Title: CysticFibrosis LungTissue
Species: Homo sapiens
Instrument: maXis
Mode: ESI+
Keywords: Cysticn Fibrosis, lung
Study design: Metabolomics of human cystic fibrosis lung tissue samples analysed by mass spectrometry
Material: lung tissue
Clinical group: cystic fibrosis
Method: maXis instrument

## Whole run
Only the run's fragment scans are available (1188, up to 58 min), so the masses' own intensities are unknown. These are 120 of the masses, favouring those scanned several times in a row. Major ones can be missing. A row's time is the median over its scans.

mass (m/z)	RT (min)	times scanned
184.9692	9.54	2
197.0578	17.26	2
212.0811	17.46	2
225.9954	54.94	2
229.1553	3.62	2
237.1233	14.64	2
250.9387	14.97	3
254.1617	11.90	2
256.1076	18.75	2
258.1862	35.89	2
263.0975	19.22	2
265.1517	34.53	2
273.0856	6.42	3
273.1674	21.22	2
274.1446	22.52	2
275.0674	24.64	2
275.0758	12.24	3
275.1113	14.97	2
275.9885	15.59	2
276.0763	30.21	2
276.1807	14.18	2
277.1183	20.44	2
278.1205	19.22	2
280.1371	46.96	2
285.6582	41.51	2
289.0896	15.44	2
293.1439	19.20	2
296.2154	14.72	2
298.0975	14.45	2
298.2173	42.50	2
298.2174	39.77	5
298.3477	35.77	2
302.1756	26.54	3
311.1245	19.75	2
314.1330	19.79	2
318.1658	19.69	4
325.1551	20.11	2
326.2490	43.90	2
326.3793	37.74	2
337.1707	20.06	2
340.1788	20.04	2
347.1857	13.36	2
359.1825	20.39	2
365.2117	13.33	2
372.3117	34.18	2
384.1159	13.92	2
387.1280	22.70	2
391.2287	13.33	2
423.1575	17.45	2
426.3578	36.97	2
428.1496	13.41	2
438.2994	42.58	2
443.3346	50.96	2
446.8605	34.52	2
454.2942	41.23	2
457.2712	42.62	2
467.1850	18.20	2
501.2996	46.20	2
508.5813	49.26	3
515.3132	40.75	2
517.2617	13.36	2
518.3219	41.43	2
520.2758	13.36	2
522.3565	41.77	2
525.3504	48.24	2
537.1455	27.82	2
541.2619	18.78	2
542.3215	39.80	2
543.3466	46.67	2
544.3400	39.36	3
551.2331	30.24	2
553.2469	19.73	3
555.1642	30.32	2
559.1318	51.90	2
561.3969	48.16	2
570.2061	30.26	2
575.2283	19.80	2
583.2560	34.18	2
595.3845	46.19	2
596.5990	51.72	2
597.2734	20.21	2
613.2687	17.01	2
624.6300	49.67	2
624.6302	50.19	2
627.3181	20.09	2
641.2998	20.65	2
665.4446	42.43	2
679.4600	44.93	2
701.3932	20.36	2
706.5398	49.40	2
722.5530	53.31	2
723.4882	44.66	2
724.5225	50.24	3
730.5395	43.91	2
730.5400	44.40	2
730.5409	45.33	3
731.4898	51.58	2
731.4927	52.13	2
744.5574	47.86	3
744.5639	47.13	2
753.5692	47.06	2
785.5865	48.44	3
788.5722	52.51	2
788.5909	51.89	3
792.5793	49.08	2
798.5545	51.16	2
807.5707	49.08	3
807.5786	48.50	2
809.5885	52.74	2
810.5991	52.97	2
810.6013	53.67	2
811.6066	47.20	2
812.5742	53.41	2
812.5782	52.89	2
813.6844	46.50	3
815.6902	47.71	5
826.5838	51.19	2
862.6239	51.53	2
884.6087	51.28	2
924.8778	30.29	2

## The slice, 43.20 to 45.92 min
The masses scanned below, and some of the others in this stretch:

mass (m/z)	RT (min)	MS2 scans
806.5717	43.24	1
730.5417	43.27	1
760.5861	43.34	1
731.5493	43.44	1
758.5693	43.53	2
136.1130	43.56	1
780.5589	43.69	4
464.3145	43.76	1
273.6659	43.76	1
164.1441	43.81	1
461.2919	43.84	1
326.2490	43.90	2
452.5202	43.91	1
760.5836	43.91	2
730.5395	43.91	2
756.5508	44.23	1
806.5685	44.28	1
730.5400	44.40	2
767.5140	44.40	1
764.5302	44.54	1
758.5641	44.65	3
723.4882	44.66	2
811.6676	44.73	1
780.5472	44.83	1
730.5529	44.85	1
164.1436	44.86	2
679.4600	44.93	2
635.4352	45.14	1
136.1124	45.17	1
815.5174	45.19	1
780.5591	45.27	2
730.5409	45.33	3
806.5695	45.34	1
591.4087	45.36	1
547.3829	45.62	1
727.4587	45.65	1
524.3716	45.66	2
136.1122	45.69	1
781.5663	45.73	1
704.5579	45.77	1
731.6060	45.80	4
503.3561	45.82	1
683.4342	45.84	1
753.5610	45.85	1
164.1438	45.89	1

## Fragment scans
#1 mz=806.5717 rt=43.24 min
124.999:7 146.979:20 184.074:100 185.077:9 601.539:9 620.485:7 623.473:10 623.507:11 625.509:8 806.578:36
Likely formula C46H80NO8P ([M+H]+, ion C46H81NO8P+). Confidence 0.83. Likely class: Glycerophospholipids.
Assigned peaks:
  806.578: C46H81NO8P+ precursor
  124.999: C2H6O4P+

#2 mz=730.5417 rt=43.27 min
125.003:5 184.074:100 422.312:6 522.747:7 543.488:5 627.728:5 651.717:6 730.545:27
Likely the lipid PC 32:2 (C40H76NO8P, [M+H]+). Confidence 0.82.
Assigned peaks:
  730.545: C40H77NO8P+ precursor
  543.488: C33H68O3P+

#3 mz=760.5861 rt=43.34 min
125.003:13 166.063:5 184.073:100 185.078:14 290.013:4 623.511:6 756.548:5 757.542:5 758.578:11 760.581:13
Likely formula C42H82NO8P ([M+H]+, ion C42H83NO8P+). Confidence 0.94.
Assigned peaks:
  184.073: C5H15NO4P+

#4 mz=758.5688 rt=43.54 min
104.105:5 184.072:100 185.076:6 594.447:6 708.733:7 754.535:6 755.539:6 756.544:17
A weak lead: PC 34:2, C42H80NO8P, [M+H]+. Confidence 0.52.
Assigned peaks:
  594.447: C31H65NO7P+
  184.072: C5H15NO4P+

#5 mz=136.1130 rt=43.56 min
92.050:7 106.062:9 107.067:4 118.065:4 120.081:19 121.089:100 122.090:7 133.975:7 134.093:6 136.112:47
The ion is C9H14N+. Confidence 0.92.
Assigned peaks:
  136.112: C9H14N+ precursor
  120.081: C8H10N+ loss of CH4
  92.050: C6H6N+ loss of C3H8

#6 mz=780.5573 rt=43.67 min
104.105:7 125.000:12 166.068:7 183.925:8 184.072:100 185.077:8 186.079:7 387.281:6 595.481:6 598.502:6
Likely formula C44H78NO8P ([M+H]+, ion C44H79NO8P+). Confidence 0.92. Likely class: Glycerophospholipids.
Assigned peaks:
  184.072: C5H15NO4P+
  125.000: C2H6O4P+
  104.105: C5H14NO+

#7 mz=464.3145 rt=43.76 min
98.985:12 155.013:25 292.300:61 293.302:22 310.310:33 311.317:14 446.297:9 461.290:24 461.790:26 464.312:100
The ion is C23H47NO6P+.

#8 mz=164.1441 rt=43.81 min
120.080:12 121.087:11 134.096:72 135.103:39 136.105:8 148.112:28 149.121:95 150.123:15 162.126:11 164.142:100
Likely formula C11H17N ([M+H]+, ion C11H18N+). Confidence 0.96.
Assigned peaks:
  164.142: C11H18N+ precursor
  148.112: C10H14N+ loss of CH4
  134.096: C9H12N+ loss of C2H6
  120.080: C8H10N+ loss of C3H8

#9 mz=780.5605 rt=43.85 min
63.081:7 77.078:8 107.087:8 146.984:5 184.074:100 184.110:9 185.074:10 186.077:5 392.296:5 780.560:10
Likely formula C44H78NO8P ([M+H]+, ion C44H79NO8P+). Confidence 0.93. Likely class: Glycerophospholipids.
Assigned peaks:
  780.560: C44H79NO8P+ precursor
  184.110: C6H19NO3P+
  146.984: C4H4O4P+
  107.087: C8H11+

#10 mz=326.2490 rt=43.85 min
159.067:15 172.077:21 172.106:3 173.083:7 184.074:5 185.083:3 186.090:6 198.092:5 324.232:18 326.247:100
Likely formula C22H31NO ([M+H]+, ion C22H32NO+). Confidence 0.92.
Assigned peaks:
  326.247: C22H32NO+ precursor
  198.092: C13H12NO+
  186.090: C12H12NO+
  172.077: C11H10NO+

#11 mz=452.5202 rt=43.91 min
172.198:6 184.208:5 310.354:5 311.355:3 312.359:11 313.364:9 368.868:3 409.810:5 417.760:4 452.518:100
Likely formula C31H66N ([M]+, ion C31H66N+).

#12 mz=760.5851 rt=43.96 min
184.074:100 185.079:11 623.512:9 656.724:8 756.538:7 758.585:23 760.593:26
Likely the lipid PC 34:1 (C42H82NO8P, [M+H]+). Confidence 0.82.

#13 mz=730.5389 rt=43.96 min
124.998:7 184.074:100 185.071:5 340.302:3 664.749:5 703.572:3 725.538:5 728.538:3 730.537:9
Likely formula C40H76NO8P ([M+H]+, ion C40H77NO8P+). Confidence 0.94. Likely class: Glycerophospholipids.

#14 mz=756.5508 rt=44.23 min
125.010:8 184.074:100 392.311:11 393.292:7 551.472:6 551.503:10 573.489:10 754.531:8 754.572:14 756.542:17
Likely formula C42H78NO8P ([M+H]+, ion C42H79NO8P+). Confidence 0.77.
Assigned peaks:
  573.489: C37H65O4+
  551.503: C35H67O4+
  551.472: C34H63O5+

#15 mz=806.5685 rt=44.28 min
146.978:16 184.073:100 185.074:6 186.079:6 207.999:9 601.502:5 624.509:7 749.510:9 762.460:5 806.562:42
Likely formula C46H80NO8P ([M+H]+, ion C46H81NO8P+). Confidence 0.91. Likely class: Glycerophospholipids.
Assigned peaks:
  806.562: C46H81NO8P+ precursor
  749.510: C43H74O8P+ loss of C3H7N
  207.999: C5H7NO6P+
  184.073: C5H15NO4P+

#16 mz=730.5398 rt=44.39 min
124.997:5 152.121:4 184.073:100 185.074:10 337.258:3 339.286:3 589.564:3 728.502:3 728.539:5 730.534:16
Likely formula C40H76NO8P ([M+H]+, ion C40H77NO8P+). Confidence 0.93. Likely class: Glycerophospholipids.
Assigned peaks:
  730.534: C40H77NO8P+ precursor
  184.073: C5H15NO4P+

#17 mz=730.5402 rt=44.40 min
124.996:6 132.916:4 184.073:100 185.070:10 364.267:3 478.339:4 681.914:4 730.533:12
Likely formula C40H76NO8P ([M+H]+, ion C40H77NO8P+). Confidence 0.94. Likely class: Glycerophospholipids.
Assigned peaks:
  730.533: C40H77NO8P+ precursor
  184.073: C5H15NO4P+

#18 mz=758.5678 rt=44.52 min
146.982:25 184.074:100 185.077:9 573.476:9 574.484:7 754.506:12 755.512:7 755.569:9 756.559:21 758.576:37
Likely formula C42H80NO8P ([M+H]+, ion C42H81NO8P+). Confidence 0.92. Likely class: Glycerophospholipids.
Assigned peaks:
  758.576: C42H81NO8P+ precursor
  574.484: C36H64NO4+

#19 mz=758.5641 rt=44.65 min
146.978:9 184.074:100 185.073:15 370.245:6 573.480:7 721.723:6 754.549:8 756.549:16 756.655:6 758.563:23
Likely formula C42H80NO8P ([M+H]+, ion C42H81NO8P+). A better scan would help confirm this. Confidence 0.74.

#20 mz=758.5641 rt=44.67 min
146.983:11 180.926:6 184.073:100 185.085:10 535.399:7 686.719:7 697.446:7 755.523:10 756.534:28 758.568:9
Likely formula C42H80NO8P ([M+H]+, ion C42H81NO8P+). Confidence 0.88.
Assigned peaks:
  758.568: C42H81NO8P+ precursor
  184.073: C5H15NO4P+
  146.983: C4H4O4P+

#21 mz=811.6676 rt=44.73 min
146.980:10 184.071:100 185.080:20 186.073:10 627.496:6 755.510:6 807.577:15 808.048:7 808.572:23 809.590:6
The ion is C47H92N2O6P+.

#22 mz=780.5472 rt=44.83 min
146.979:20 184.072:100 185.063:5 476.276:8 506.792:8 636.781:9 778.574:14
Likely the lipid PC 36:5 (C44H78NO8P, [M+H]+). Confidence 0.74.
Assigned peaks:
  476.276: C23H43NO7P+
  184.072: C5H15NO4P+

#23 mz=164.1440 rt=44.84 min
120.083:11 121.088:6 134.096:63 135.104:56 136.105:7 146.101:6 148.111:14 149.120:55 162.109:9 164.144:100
Likely formula C11H17N ([M+H]+, ion C11H18N+). Confidence 0.96.
Assigned peaks:
  164.144: C11H18N+ precursor
  148.111: C10H14N+ loss of CH4
  134.096: C9H12N+ loss of C2H6

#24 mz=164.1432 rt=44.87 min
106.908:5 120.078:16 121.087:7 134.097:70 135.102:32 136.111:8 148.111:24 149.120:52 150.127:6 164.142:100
Likely formula C11H17N ([M+H]+, ion C11H18N+). Confidence 0.97.
Assigned peaks:
  164.142: C11H18N+ precursor
  150.127: C10H16N+ loss of CH2
  148.111: C10H14N+ loss of CH4
  136.111: C9H14N+ loss of C2H4
  134.097: C9H12N+ loss of C2H6

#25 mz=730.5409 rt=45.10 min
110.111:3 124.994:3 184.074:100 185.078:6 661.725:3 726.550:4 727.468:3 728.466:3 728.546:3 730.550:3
Likely formula C40H76NO8P ([M+H]+, ion C40H77NO8P+). Confidence 0.84. Likely class: Glycerophospholipids.

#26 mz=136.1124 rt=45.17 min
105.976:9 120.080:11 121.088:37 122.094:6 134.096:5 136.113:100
The ion is C9H14N+. Confidence 1.00. Likely class: Pyridines and derivatives.
Assigned peaks:
  136.113: C9H14N+ precursor
  120.080: C8H10N+ loss of CH4

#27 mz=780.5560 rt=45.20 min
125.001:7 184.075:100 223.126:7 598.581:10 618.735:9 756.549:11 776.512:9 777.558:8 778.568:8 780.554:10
Likely formula C44H78NO8P ([M+H]+, ion C44H79NO8P+). Confidence 1.00.
Assigned peaks:
  780.554: C44H79NO8P+ precursor
  125.001: C2H6O4P+

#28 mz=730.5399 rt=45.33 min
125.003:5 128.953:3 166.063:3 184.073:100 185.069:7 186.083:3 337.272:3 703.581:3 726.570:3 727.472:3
Likely formula C40H76NO8P ([M+H]+, ion C40H77NO8P+). Confidence 0.96. Likely class: Glycerophospholipids.
Assigned peaks:
  184.073: C5H15NO4P+

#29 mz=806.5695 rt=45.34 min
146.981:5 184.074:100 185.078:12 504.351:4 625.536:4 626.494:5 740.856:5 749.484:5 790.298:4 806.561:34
Likely formula C46H80NO8P ([M+H]+, ion C46H81NO8P+). Confidence 0.92.

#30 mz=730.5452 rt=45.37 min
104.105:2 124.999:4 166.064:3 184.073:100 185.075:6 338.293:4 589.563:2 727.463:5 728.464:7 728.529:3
Likely formula C40H76NO8P ([M+H]+, ion C40H77NO8P+). Confidence 0.85. Likely class: Glycerophospholipids. A better scan would help confirm this.
Assigned peaks:
  184.073: C5H15NO4P+
  124.999: C2H6O4P+

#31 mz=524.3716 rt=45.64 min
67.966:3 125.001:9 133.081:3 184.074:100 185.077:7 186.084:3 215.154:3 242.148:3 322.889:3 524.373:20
The ion is C26H55NO7P+. Confidence 1.00. Likely class: Glycerophospholipids.
Assigned peaks:
  524.373: C26H55NO7P+ precursor
  125.001: C2H6O4P+

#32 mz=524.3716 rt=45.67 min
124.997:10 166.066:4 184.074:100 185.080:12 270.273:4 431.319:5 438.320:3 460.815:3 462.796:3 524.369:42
The ion is C26H55NO7P+. Confidence 1.00. Likely class: Glycerophospholipids.

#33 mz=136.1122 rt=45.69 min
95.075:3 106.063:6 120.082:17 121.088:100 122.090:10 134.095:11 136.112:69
The ion is C9H14N+. Confidence 0.92.
Assigned peaks:
  136.112: C9H14N+ precursor
  120.082: C8H10N+ loss of CH4

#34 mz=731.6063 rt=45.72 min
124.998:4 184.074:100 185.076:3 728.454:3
The ion is C41H84N2O6P+. Confidence 1.00. Likely class: Sphingolipids.

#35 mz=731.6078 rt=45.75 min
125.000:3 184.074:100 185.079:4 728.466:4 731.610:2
The ion is C41H84N2O6P+. Confidence 1.00. Likely class: Sphingolipids.

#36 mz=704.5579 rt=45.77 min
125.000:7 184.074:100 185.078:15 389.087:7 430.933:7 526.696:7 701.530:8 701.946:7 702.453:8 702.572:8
Likely the lipid PC O-31:1 (C39H78NO7P, [M+H]+). Confidence 0.81.
Assigned peaks:
  125.000: C2H6O4P+

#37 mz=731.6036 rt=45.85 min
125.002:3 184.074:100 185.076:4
The ion is C41H84N2O6P+. Confidence 0.96. Likely class: Sphingolipids. A better scan would help confirm this.
Assigned peaks:
  184.074: C5H15NO4P+

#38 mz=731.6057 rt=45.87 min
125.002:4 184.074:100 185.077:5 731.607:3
The ion is C41H84N2O6P+. A better scan would help confirm this. Confidence 0.96.

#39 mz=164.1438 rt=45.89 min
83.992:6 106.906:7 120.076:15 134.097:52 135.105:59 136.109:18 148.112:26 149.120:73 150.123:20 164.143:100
Likely formula C11H17N ([M+H]+, ion C11H18N+). Confidence 0.95.
Assigned peaks:
  164.143: C11H18N+ precursor
  148.112: C10H14N+ loss of CH4
  134.097: C9H12N+ loss of C2H6

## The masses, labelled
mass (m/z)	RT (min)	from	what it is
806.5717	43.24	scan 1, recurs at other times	probably C46H80NO8P [M+H]+ (perhaps background, or a peak's tail)
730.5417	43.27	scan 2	likely PC 32:2, C40H76NO8P [M+H]+
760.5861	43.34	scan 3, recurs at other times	probably C42H82NO8P [M+H]+ (perhaps background, or a peak's tail)
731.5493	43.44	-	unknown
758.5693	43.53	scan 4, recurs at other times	tentatively PC 34:2, C42H80NO8P [M+H]+ (perhaps background, or a peak's tail)
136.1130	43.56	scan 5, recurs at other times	C9H14N+ (perhaps background, or a peak's tail)
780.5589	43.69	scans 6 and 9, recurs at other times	probably C44H78NO8P [M+H]+ (perhaps background, or a peak's tail)
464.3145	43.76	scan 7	probably C23H47NO6P+
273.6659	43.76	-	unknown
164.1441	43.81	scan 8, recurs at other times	probably C11H17N [M+H]+ (perhaps background, or a peak's tail)
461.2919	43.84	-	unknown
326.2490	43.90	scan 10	probably C22H31NO [M+H]+
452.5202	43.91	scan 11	probably C31H66N [M]+
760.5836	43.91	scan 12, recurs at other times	likely PC 34:1, C42H82NO8P [M+H]+ (perhaps background, or a peak's tail)
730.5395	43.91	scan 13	probably C40H76NO8P [M+H]+
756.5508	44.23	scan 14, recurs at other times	probably C42H78NO8P [M+H]+ (perhaps background, or a peak's tail)
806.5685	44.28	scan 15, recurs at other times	probably C46H80NO8P [M+H]+ (perhaps background, or a peak's tail)
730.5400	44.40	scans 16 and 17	probably C40H76NO8P [M+H]+
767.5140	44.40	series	likely an ethoxylated polymer, one of a series with steps of C2H4O
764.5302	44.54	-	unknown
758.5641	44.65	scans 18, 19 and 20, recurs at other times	probably C42H80NO8P [M+H]+ (perhaps background, or a peak's tail)
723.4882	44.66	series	likely an ethoxylated polymer, one of a series with steps of C2H4O
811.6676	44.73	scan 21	probably C47H92N2O6P+
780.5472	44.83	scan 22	likely PC 36:5, C44H78NO8P [M+H]+
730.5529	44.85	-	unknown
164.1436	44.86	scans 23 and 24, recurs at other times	probably C11H17N [M+H]+ (perhaps background, or a peak's tail)
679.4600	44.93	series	likely an ethoxylated polymer, one of a series with steps of C2H4O
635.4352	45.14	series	likely an ethoxylated polymer, one of a series with steps of C2H4O
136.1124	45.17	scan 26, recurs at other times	C9H14N+ (perhaps background, or a peak's tail)
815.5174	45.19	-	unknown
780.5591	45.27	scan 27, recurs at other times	probably C44H78NO8P [M+H]+ (perhaps background, or a peak's tail)
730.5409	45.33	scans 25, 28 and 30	probably C40H76NO8P [M+H]+
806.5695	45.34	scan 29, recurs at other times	probably C46H80NO8P [M+H]+ (perhaps background, or a peak's tail)
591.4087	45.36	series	likely an ethoxylated polymer, one of a series with steps of C2H4O
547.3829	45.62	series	likely an ethoxylated polymer, one of a series with steps of C2H4O
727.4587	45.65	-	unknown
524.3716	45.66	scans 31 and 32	C26H55NO7P+
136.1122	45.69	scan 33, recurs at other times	C9H14N+ (perhaps background, or a peak's tail)
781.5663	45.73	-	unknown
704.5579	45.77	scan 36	likely PC O-31:1, C39H78NO7P [M+H]+
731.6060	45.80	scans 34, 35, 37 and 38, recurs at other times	C41H84N2O6P+ (perhaps background, or a peak's tail)
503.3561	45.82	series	likely an ethoxylated polymer, one of a series with steps of C2H4O
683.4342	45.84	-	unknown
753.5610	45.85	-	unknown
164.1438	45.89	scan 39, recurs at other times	probably C11H17N [M+H]+ (perhaps background, or a peak's tail)